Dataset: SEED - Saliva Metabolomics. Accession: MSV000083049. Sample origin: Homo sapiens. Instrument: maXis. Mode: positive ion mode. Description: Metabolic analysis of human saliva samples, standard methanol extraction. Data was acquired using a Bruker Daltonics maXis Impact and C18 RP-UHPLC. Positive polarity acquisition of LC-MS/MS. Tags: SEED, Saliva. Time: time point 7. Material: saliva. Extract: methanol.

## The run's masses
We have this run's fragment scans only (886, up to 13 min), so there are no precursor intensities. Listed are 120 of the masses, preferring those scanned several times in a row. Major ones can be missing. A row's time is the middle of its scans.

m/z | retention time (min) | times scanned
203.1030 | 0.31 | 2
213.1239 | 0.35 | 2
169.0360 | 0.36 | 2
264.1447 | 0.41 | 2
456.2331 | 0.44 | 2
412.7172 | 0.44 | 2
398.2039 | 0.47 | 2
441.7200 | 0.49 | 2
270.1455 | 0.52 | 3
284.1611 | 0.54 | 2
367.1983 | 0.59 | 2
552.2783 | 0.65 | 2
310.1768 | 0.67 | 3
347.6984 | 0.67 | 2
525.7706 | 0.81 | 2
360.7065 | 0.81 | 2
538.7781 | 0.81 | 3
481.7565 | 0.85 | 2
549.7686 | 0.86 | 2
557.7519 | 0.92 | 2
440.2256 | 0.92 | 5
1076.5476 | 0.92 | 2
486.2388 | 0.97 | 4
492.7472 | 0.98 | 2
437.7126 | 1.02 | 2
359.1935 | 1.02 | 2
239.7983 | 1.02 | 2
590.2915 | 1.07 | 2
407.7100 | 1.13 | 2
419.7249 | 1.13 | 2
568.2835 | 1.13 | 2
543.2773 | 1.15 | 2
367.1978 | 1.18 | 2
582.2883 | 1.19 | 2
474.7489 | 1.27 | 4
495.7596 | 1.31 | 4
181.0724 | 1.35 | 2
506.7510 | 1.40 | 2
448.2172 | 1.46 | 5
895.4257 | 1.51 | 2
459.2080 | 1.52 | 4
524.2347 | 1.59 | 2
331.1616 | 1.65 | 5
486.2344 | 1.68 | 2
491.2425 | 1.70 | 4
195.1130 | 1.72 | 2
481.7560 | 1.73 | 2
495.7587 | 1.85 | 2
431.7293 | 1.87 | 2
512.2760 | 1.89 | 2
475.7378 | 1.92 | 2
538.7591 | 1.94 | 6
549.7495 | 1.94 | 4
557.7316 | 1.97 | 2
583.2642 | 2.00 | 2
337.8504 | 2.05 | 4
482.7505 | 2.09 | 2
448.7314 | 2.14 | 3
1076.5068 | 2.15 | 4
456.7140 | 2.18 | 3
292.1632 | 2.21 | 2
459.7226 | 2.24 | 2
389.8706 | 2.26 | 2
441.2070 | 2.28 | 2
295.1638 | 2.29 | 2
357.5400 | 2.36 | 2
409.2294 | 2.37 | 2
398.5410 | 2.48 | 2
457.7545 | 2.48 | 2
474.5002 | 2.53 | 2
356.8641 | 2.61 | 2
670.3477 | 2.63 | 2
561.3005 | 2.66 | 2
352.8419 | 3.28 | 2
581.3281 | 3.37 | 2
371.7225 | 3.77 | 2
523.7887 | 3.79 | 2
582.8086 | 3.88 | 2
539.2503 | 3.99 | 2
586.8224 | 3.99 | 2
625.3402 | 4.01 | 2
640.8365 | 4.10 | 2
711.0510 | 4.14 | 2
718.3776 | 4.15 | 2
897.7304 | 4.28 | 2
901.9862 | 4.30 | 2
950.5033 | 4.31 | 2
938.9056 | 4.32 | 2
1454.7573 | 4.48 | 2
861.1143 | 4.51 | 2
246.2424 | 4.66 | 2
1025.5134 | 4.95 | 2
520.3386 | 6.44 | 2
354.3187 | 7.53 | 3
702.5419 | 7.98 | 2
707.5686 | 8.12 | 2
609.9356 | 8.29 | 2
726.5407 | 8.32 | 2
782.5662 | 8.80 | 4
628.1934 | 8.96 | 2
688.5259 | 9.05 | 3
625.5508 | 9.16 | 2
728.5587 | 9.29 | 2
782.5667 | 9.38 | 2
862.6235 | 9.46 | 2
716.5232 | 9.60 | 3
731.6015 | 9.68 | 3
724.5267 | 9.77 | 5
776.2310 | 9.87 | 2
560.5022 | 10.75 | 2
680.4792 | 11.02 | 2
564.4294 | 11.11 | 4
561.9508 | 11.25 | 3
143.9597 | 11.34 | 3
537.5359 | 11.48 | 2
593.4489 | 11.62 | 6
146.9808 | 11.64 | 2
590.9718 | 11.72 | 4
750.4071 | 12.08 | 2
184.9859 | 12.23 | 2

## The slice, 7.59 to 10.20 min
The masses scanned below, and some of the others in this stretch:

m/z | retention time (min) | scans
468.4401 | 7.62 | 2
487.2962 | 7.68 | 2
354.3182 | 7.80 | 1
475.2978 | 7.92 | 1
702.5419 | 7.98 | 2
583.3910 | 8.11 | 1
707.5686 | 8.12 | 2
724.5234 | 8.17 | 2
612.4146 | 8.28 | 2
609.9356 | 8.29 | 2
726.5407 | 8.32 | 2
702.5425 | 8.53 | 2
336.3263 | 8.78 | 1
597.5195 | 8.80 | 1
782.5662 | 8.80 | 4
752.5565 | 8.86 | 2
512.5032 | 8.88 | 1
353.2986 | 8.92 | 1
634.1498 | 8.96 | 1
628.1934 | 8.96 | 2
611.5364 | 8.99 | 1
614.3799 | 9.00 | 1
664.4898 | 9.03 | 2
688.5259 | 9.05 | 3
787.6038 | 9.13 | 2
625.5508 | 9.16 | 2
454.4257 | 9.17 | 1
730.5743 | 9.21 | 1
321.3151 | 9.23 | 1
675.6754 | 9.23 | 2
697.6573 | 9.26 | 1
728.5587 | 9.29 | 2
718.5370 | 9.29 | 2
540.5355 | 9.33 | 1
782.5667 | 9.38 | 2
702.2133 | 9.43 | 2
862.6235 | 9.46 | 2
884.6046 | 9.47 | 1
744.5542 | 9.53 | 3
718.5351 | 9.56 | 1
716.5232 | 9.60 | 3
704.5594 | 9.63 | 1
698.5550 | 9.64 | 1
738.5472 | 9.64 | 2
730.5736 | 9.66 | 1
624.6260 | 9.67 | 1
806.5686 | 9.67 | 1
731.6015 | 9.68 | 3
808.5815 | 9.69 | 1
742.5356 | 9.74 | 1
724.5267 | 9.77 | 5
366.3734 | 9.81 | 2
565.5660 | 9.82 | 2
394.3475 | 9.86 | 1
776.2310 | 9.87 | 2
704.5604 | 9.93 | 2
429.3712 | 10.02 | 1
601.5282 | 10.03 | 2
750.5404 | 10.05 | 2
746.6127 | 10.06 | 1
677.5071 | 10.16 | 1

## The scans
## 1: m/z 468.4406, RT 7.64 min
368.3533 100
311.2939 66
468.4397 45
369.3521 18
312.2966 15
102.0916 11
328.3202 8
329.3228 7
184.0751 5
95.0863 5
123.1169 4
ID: Tentatively CCCCCCCCCCCCCCCCCC(=O)OCCN1C(C)(C)CC(O)CC1(C)C or a related isomer (C29H57NO3, [M+H]+). Estimated probability 0.63. Class: Fatty Acyls.
Peaks:
95.0863 C7H11+
102.0916 C5H12NO+
311.2939 C20H39O2+ (loss of C9H19NO)
328.3202 C20H42NO2+ (loss of C9H16O)
368.3533 C23H46NO2+ (loss of C6H12O)
369.3521 C27H45+
468.4397 C29H58NO3+ precursor

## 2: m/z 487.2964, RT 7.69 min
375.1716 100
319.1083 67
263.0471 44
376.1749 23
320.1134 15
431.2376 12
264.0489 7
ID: Tentatively CC(C)(C)c1cc2c(c(C(C)(C)C)c1)OP(=O)(O)Oc1c(cc(C(C)(C)C)cc1C(C)(C)C)C2 (C29H43O4P, [M+H]+). Estimated probability 0.53. Class: Organic phosphoric acids and derivatives.
Peaks:
319.1083 C17H20O4P+ (loss of C12H24)
375.1716 C21H28O4P+ (loss of C8H16)
431.2376 C25H36O4P+ (loss of C4H8)
Ranked candidates for C29H43O4P [M+H]+:
CC(C)(C)c1cc2c(c(C(C)(C)C)c1)OP(=O)(O)Oc1c(cc(C(C)(C)C)cc1C(C)(C)C)C2, p=0.53
CC(C)(C)c1ccc2c(C(C)(C)C)c1Cc1c(C(C)(C)C)ccc(c1C(C)(C)C)OP(=O)(O)O2, p=0.04
COP1(=O)Oc2c(cc(C(C)(C)C)cc2C(C)(C)C)-c2cc(C(C)(C)C)cc(C(C)(C)C)c2O1, p=0.04
CC(C)(C)c1cc2c(c(C(C)(C)C)c1)Cc1c(cc(C(C)(C)C)cc1C(C)(C)C)OP(=O)(O)O2, p=0.04
something else, p=0.35

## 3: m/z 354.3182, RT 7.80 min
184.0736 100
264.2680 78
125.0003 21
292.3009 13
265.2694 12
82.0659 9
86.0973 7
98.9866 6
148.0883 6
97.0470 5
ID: Low-mass fragments fit 86.0973 C5H12N+, 82.0659 C5H8N+.

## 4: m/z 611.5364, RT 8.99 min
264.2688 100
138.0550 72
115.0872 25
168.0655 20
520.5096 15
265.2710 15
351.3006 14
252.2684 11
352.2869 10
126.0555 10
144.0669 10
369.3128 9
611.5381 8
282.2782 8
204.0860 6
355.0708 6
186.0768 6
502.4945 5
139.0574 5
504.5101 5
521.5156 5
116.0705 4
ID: Best ion formula, uncertain: C36H71N2O5+. Estimated probability 0.69.
Peaks:
115.0872 C5H11N2O+
116.0705 C5H10NO2+
126.0555 C6H8NO2+
138.0550 C7H8NO2+
144.0669 C6H10NO3+
168.0655 C8H10NO3+
186.0768 C8H12NO4+
204.0860 C8H14NO5+
252.2684 C17H34N+
264.2688 C18H34N+
282.2782 C18H36NO+
351.3006 C21H39N2O2+
352.2869 C21H38NO3+
369.3128 C21H41N2O3+
502.4945 C34H64NO+ (loss of C2H7NO4)
504.5101 C34H66NO+ (loss of C2H5NO4)
520.5096 C34H66NO2+ (loss of C2H5NO3)
611.5381 C36H71N2O5+ precursor
Ranked candidates for C36H70N2O5 [M+H]+:
CCCCCCCCCCCCCC(CC(=O)NC(CCCN)C(=O)O)OC(=O)CCCCCCCCCCCC(C)C (in silico), p=0.08
CC(C)CCCCCCCCCCCC(=O)OC(CCCCCCCCCCC(C)C)CC(=O)NC(CCCN)C(=O)O (in silico), p=0.06
something else, p=0.86

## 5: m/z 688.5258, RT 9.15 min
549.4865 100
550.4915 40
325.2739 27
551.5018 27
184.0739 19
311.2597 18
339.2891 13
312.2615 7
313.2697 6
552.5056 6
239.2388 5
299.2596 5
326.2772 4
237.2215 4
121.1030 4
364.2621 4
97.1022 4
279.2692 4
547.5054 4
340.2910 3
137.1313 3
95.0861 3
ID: Ion C38H75NO7P+, likely [M+H]+ of C38H74NO7P; structure open. Estimated probability 0.82. Class: Glycerophospholipids.
Peaks:
97.1022 C7H13+
121.1030 C9H13+
184.0739 C5H15NO4P+
237.2215 C16H29O+
239.2388 C16H31O+
279.2692 C19H35O+
299.2596 C18H35O3+
311.2597 C19H35O3+
325.2739 C20H37O3+
339.2891 C21H39O3+
549.4865 C35H65O4+ (loss of C3H10NO3P)
551.5018 C35H67O4+ (loss of C3H8NO3P)

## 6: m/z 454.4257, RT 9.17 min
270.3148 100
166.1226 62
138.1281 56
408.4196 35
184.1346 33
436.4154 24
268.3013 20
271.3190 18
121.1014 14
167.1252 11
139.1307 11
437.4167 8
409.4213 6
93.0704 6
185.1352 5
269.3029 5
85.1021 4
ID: Tentatively 10-(octadecylamino)-10-oxodecanoic acid, CCCCCCCCCCCCCCCCCCNC(=O)CCCCCCCCC(=O)O or a related isomer (C28H55NO3, [M+H]+). Estimated probability 0.69.
Peaks:
85.1021 C6H13+
93.0704 C7H9+
121.1014 C9H13+
138.1281 C9H16N+
166.1226 C10H16NO+
184.1346 C10H18NO2+
268.3013 C18H38N+ (loss of C10H18O3)
270.3148 C18H40N+ (loss of C10H16O3)
408.4196 C27H54NO+ (loss of CH2O2)
436.4154 C28H54NO2+ (loss of H2O)

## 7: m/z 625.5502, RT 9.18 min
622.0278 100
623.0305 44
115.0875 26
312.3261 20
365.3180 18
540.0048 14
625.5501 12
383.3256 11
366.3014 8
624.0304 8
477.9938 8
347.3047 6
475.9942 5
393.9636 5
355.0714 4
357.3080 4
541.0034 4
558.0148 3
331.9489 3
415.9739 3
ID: Composition C37H73N2O5+; not identified further. Some main peaks are unassigned, so the spectrum may be mixed.

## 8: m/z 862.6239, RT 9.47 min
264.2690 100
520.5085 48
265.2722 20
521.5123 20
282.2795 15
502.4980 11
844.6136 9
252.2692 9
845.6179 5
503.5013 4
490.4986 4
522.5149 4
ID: Lipid Hex2Cer 18:1;O2/16:0 (C46H87NO13, [M+H]+), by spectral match.
Peaks:
252.2692 C17H34N+
264.2690 C18H34N+
282.2795 C18H36NO+
490.4986 C33H64NO+
502.4980 C34H64NO+
520.5085 C34H66NO2+
844.6136 C46H86NO12+ (loss of H2O)

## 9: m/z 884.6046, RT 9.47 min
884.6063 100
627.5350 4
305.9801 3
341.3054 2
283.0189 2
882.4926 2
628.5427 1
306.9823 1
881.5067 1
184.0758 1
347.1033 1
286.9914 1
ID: Appears at about the same time as scan 8, and together they fit one molecule, C46H87NO13, as [M+H]+ there and [M+Na]+ here. Likely the lipid Hex2Cer 34:1;O2 (C46H87NO13, [M+Na]+). This scan alone may not settle the call. Estimated probability 0.76.
Peaks:
184.0758 C12H10NO+
341.3054 C21H41O3+
627.5350 C39H72NaO4+
884.6063 C46H87NNaO13+ precursor

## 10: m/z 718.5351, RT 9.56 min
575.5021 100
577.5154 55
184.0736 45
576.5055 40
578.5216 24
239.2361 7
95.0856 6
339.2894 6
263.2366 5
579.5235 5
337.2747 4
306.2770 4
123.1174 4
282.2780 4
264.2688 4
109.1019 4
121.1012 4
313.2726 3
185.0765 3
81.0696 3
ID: Composition C39H77NO8P+; not identified further. Estimated probability 0.99. Class: Glycerophospholipids.
Peaks:
95.0856 C7H11+
184.0736 C5H15NO4P+
239.2361 C16H31O+
263.2366 C18H31O+
306.2770 C20H36NO+
337.2747 C21H37O3+
339.2894 C21H39O3+
575.5021 C37H67O4+

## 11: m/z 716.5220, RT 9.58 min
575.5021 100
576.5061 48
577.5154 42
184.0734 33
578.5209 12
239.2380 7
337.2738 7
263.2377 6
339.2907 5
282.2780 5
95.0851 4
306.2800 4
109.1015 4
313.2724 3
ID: Composition C39H75NO8P+; not identified further. Estimated probability 1.00.
Peaks:
95.0851 C7H11+
109.1015 C8H13+
184.0734 C5H15NO4P+
239.2380 C16H31O+
263.2377 C18H31O+
282.2780 C18H36NO+
306.2800 C20H36NO+
337.2738 C21H37O3+
339.2907 C21H39O3+
575.5021 C37H67O4+ (loss of C2H8NO4P)

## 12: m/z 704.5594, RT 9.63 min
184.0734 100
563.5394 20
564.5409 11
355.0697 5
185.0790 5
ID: Best ion formula, uncertain: C39H79NO7P+. Estimated probability 0.87. Class: Glycerophospholipids.
Peaks:
184.0734 C5H15NO4P+
563.5394 C37H71O3+ (loss of C2H8NO4P)

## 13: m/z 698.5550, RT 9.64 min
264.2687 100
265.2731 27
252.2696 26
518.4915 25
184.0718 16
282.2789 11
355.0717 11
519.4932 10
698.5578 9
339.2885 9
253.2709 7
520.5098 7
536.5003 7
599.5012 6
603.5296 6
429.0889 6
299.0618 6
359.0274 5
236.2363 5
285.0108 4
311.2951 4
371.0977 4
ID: hexosylceramide; HexCer 18:1;O2/16:1; C40H75NO8; [M+H]+.
Peaks:
236.2363 C16H30N+
252.2696 C17H34N+
264.2687 C18H34N+
282.2789 C18H36NO+
311.2951 C20H39O2+
339.2885 C21H39O3+
518.4915 C34H64NO2+ (loss of C6H12O6)
520.5098 C34H66NO2+ (loss of C6H10O6)
536.5003 C34H66NO3+ (loss of C6H10O5)
599.5012 C39H67O4+
603.5296 C39H71O4+ (loss of CH5NO4)
698.5578 C40H76NO8+ precursor

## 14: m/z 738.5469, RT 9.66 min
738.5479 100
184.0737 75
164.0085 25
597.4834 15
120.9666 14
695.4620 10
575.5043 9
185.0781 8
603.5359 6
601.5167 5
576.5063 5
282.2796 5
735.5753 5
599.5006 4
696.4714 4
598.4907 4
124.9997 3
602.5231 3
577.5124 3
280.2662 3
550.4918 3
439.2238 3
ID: [M+H]+ of PC O-34:5, C42H76NO7P (rule-based lipid annotation). Only the total of carbons and double bonds is known.
Peaks:
124.9997 C2H6O4P+
184.0737 C5H15NO4P+
282.2796 C18H36NO+
575.5043 C37H67O4+ (loss of C5H10NO3P)
602.5231 C35H73NO4P+ (loss of C7H4O3)
603.5359 C39H71O4+ (loss of C3H6NO3P)
738.5479 C42H77NO7P+ precursor

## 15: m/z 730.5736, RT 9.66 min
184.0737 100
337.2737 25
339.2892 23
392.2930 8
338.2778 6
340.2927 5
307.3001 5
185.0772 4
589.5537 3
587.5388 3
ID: Composition C41H81NO7P+; not identified further. Estimated probability 1.00. Class: Glycerophospholipids.
Peaks:
184.0737 C5H15NO4P+
307.3001 C21H39O+
337.2737 C21H37O3+
339.2892 C21H39O3+

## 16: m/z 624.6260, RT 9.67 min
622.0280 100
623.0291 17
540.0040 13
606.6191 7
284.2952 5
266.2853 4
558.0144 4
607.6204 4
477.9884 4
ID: Best ion formula, uncertain: C40H82NO3+. Some main peaks are unassigned, so the spectrum may be mixed.

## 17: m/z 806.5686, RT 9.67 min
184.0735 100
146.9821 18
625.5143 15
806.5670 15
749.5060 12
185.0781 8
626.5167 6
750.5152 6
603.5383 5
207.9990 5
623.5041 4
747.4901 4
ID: Ion C46H81NO8P+, likely [M+H]+ of C46H80NO8P; structure open. Estimated probability 0.94. Class: Glycerophospholipids.
Peaks:
184.0735 C5H15NO4P+
207.9990 C5H7NO6P+
603.5383 C39H71O4+
749.5060 C43H74O8P+ (loss of C3H7N)
750.5152 C42H73NO8P+ (loss of C4H8)

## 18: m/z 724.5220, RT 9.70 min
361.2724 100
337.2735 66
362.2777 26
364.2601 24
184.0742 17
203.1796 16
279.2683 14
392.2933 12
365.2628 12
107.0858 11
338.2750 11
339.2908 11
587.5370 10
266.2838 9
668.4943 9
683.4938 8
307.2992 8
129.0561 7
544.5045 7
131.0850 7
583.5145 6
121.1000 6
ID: Composition C41H75NO7P+; not identified further. Estimated probability 1.00. Class: Glycerophospholipids.
Peaks:
107.0858 C8H11+
121.1000 C9H13+
129.0561 C6H9O3+
131.0850 C10H11+
203.1796 C15H23+
266.2838 C18H36N+
279.2683 C19H35O+
307.2992 C21H39O+
337.2735 C21H37O3+
339.2908 C21H39O3+
361.2724 C23H37O3+
364.2601 C18H39NO4P+
583.5145 C39H67O3+ (loss of C2H8NO4P)

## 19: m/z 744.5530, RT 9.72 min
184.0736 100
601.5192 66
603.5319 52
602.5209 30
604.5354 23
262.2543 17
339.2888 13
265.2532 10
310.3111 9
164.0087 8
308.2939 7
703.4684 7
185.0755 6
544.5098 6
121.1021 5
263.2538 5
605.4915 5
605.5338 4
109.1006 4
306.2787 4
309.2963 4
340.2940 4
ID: Formula only (level 4): ion C41H79NO8P+; adduct uncertain.
Peaks:
109.1006 C8H13+
121.1021 C9H13+
184.0736 C5H15NO4P+
262.2543 C18H32N+
265.2532 C18H33O+
308.2939 C20H38NO+
310.3111 C20H40NO+
339.2888 C21H39O3+
544.5098 C36H66NO2+
601.5192 C39H69O4+
603.5319 C39H71O4+ (loss of C2H8NO4P)
605.4915 C34H70O6P+ (loss of C7H9NO2)

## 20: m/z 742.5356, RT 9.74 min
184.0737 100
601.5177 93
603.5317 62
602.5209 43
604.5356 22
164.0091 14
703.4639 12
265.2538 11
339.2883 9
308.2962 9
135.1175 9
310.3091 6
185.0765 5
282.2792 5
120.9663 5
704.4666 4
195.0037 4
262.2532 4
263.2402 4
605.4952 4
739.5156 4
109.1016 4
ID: Composition C41H77NO8P+; not identified further. Estimated probability 0.99. Class: Glycerophospholipids.
Peaks:
135.1175 C10H15+
184.0737 C5H15NO4P+
195.0037 C5H8O6P+
265.2538 C18H33O+
282.2792 C18H36NO+
308.2962 C20H38NO+
310.3091 C20H40NO+
339.2883 C21H39O3+
601.5177 C39H69O4+ (loss of C2H8NO4P)

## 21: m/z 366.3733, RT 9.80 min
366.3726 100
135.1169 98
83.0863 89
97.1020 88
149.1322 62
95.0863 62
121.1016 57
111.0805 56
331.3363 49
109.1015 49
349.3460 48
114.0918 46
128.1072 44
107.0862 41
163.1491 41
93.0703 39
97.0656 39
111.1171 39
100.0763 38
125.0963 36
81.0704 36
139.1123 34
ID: A weak lead: FA 24:1 amide, C24H47NO, [M+H]+. Estimated probability 0.54.
Peaks:
81.0704 C6H9+
83.0863 C6H11+
93.0703 C7H9+
95.0863 C7H11+
97.0656 C6H9O+
97.1020 C7H13+
100.0763 C5H10NO+
107.0862 C8H11+
109.1015 C8H13+
111.0805 C7H11O+
111.1171 C8H15+
114.0918 C6H12NO+
121.1016 C9H13+
125.0963 C8H13O+
128.1072 C7H14NO+
135.1169 C10H15+
139.1123 C9H15O+
149.1322 C11H17+
163.1491 C12H19+
331.3363 C24H43+ (loss of H2O + NH3)
349.3460 C24H45O+ (loss of NH3)
366.3726 C24H48NO+ precursor

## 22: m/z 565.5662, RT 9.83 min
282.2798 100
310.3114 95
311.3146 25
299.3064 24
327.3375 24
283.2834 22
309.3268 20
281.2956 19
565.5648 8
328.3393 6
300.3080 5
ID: [M+H]+ of C36H72N2O2; probably N-[2-(hexadecanoylamino)ethyl]octadecanamide, CCCCCCCCCCCCCCCCCC(=O)NCCNC(=O)CCCCCCCCCCCCCCC or a near isomer. Estimated probability 0.73. Class: Fatty Acyls.
Peaks:
281.2956 C18H37N2+
282.2798 C18H36NO+
299.3064 C18H39N2O+
309.3268 C20H41N2+
310.3114 C20H40NO+
327.3375 C20H43N2O+
565.5648 C36H73N2O2+ precursor

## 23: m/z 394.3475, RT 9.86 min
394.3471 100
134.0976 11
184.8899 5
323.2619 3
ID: Tentatively DODPA, CC(C)(C)CC(C)(C)c1ccc(Nc2ccc(C(C)(C)CC(C)(C)C)cc2)cc1 (C28H43N, [M+H]+). Estimated probability 0.56. Class: Benzene and substituted derivatives.
Peaks:
134.0976 C9H12N+
394.3471 C28H44N+ precursor
Ranked candidates for C28H43N [M+H]+:
DODPA, CC(C)(C)CC(C)(C)c1ccc(Nc2ccc(C(C)(C)CC(C)(C)C)cc2)cc1, p=0.56
CCC(C)(C)C(C)(C)c1ccc(Nc2ccc(C(C)(C)C(C)(C)CC)cc2)cc1, p=0.03
something else, p=0.41

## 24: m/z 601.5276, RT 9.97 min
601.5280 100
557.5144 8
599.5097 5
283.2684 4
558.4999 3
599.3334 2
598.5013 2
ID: Reads as inorganic or metal-containing ion. This scan alone may not settle the call. Estimated probability 0.78.

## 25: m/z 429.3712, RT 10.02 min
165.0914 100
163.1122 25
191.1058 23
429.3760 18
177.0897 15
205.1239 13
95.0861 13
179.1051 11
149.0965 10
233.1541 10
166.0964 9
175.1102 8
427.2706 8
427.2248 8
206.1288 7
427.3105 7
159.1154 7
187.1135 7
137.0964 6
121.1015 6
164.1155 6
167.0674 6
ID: Best ion formula, uncertain: C29H49O2+. Estimated probability 0.58.
Peaks:
95.0861 C7H11+
121.1015 C9H13+
137.0964 C9H13O+
149.0965 C10H13O+
163.1122 C11H15O+
165.0914 C10H13O2+
177.0897 C11H13O2+
187.1135 C13H15O+
191.1058 C12H15O2+
205.1239 C13H17O2+
233.1541 C15H21O2+ (loss of C14H28)
429.3760 C29H49O2+ precursor

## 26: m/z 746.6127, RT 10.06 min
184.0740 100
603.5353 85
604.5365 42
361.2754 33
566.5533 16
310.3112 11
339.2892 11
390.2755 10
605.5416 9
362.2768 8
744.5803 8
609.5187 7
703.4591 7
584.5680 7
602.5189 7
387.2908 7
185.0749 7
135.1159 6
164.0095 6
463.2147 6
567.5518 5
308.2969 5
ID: Losses from the precursor: C6H12O6 to 566.5533. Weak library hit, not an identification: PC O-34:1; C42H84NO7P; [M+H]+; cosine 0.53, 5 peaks.

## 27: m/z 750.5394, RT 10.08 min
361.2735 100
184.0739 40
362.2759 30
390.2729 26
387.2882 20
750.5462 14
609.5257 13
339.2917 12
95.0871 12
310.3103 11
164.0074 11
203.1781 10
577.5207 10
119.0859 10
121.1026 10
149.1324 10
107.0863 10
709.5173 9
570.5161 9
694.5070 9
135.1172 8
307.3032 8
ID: Composition C43H77NO7P+; not identified further. Estimated probability 1.00. Class: Glycerophospholipids.
Peaks:
95.0871 C7H11+
107.0863 C8H11+
119.0859 C9H11+
121.1026 C9H13+
135.1172 C10H15+
149.1324 C11H17+
184.0739 C5H15NO4P+
203.1781 C15H23+
307.3032 C21H39O+
310.3103 C20H40NO+
339.2917 C21H39O3+
361.2735 C23H37O3+
387.2882 C25H39O3+
577.5207 C37H69O4+ (loss of C6H8NO3P)
609.5257 C41H69O3+ (loss of C2H8NO4P)
709.5173 C41H74O7P+ (loss of C2H3N)
750.5462 C43H77NO7P+ precursor

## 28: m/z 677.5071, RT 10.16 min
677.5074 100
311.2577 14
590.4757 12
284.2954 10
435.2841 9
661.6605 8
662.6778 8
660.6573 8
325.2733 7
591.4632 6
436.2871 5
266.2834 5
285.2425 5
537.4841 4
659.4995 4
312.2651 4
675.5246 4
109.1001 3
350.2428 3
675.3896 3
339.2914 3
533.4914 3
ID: Ion C37H70N2NaO7+, likely [M+Na]+ of C37H70N2O7; structure open. Estimated probability 0.93. Class: Carboxylic acids and derivatives. This scan alone may not settle the call.
Peaks:
266.2834 C18H36N+
284.2954 C18H38NO+
285.2425 C17H33O3+
312.2651 C20H35NNa+
339.2914 C21H39O3+
435.2841 C22H40N2NaO5+
659.4995 C37H68N2NaO6+ (loss of H2O)
677.5074 C37H70N2NaO7+ precursor
Ranked candidates for C37H70N2O7 [M+Na]+:
CC(C)CCCCCCCCCCCC(=O)OC(CCCCCCCCCCCC(C)C)CC(=O)NCC(=O)NC(CO)C(=O)O, p=0.43
NAGlySer 15:0/17:0, CCCCCCCCCCCCCCC(=O)OC(CCCCCCCC)CCCCCCCC(=O)NCC(=O)NC(CO)C(=O)O, p=0.06
CCCC(C)CCCCCCCCCC(CC(=O)NCC(=O)NC(CO)C(=O)O)OC(=O)CCCCCCCCCCCC(C)C, p=0.04
something else, p=0.47

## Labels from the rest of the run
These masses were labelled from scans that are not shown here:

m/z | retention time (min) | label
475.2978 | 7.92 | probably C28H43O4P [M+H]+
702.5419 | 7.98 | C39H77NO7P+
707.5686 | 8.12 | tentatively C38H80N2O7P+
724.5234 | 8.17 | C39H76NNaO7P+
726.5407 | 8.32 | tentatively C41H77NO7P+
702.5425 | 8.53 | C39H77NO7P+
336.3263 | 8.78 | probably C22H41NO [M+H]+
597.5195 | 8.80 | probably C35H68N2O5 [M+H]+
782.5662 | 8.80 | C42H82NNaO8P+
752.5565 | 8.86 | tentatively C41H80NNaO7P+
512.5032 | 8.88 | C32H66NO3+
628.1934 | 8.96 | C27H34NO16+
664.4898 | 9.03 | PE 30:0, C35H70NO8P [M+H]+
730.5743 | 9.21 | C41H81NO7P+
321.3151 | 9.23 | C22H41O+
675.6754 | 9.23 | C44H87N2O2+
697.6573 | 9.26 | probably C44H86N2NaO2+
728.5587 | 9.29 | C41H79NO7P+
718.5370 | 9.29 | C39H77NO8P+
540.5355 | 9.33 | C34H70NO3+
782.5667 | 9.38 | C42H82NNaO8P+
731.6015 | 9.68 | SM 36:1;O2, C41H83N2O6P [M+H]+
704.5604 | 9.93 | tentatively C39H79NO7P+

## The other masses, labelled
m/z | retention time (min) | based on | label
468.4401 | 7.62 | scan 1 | tentatively CCCCCCCCCCCCCCCCCC(=O)OCCN1C(C)(C)CC(O)CC1(C)C or an isomer, C29H57NO3 [M+H]+, usually a lab contaminant
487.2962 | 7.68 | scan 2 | tentatively CC(C)(C)c1cc2c(c(C(C)(C)C)c1)OP(=O)(O)Oc1c(cc(C(C)(C)C)cc1C(C)(C)C)C2, C29H43O4P [M+H]+, usually a lab contaminant
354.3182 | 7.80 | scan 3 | no label
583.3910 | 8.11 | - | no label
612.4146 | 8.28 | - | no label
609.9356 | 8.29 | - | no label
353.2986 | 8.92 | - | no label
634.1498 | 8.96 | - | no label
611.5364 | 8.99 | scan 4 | tentatively C36H71N2O5+
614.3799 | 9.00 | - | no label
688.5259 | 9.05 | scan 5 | probably C38H74NO7P [M+H]+
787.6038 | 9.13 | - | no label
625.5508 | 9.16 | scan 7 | probably C37H73N2O5+ (the spectrum may be mixed)
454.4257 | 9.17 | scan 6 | tentatively 10-(octadecylamino)-10-oxodecanoic acid or an isomer, C28H55NO3 [M+H]+, usually a lab contaminant
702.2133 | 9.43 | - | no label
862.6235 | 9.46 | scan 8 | putatively Hex2Cer 18:1;O2/16:0, C46H87NO13 [M+H]+
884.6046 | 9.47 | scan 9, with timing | probably [M+Na]+ of the molecule that gives 862.6235 (putatively Hex2Cer 18:1;O2/16:0)
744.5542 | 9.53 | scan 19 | C41H79NO8P+
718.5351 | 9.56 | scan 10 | C39H77NO8P+
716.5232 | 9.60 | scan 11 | C39H75NO8P+
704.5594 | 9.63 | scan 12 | tentatively C39H79NO7P+
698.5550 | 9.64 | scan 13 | HexCer 18:1;O2/16:1, C40H75NO8 [M+H]+
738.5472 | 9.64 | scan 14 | PC O-34:5, C42H76NO7P [M+H]+
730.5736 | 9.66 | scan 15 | C41H81NO7P+
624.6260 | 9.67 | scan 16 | tentatively C40H82NO3+ (the spectrum may be mixed)
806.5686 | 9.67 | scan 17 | probably C46H80NO8P [M+H]+
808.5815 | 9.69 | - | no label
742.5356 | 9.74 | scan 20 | C41H77NO8P+
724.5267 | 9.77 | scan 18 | C41H75NO7P+
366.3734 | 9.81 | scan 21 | tentatively FA 24:1 amide, C24H47NO [M+H]+, usually a lab contaminant
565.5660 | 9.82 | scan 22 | likely N-[2-(hexadecanoylamino)ethyl]octadecanamide or an isomer, C36H72N2O2 [M+H]+, usually a lab contaminant
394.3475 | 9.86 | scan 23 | tentatively DODPA, C28H43N [M+H]+, usually a lab contaminant
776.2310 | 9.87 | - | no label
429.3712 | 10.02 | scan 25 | tentatively C29H49O2+
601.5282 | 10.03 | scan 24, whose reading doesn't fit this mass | no label
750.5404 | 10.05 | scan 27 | C43H77NO7P+
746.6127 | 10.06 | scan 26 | no label
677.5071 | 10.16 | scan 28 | probably C37H70N2O7 [M+Na]+

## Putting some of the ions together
- At 9.46 min, 2 masses probably come from one molecule, putatively Hex2Cer 18:1;O2/16:0 (C46H87NO13): 862.6235 [M+H]+ and 884.6046 [M+Na]+.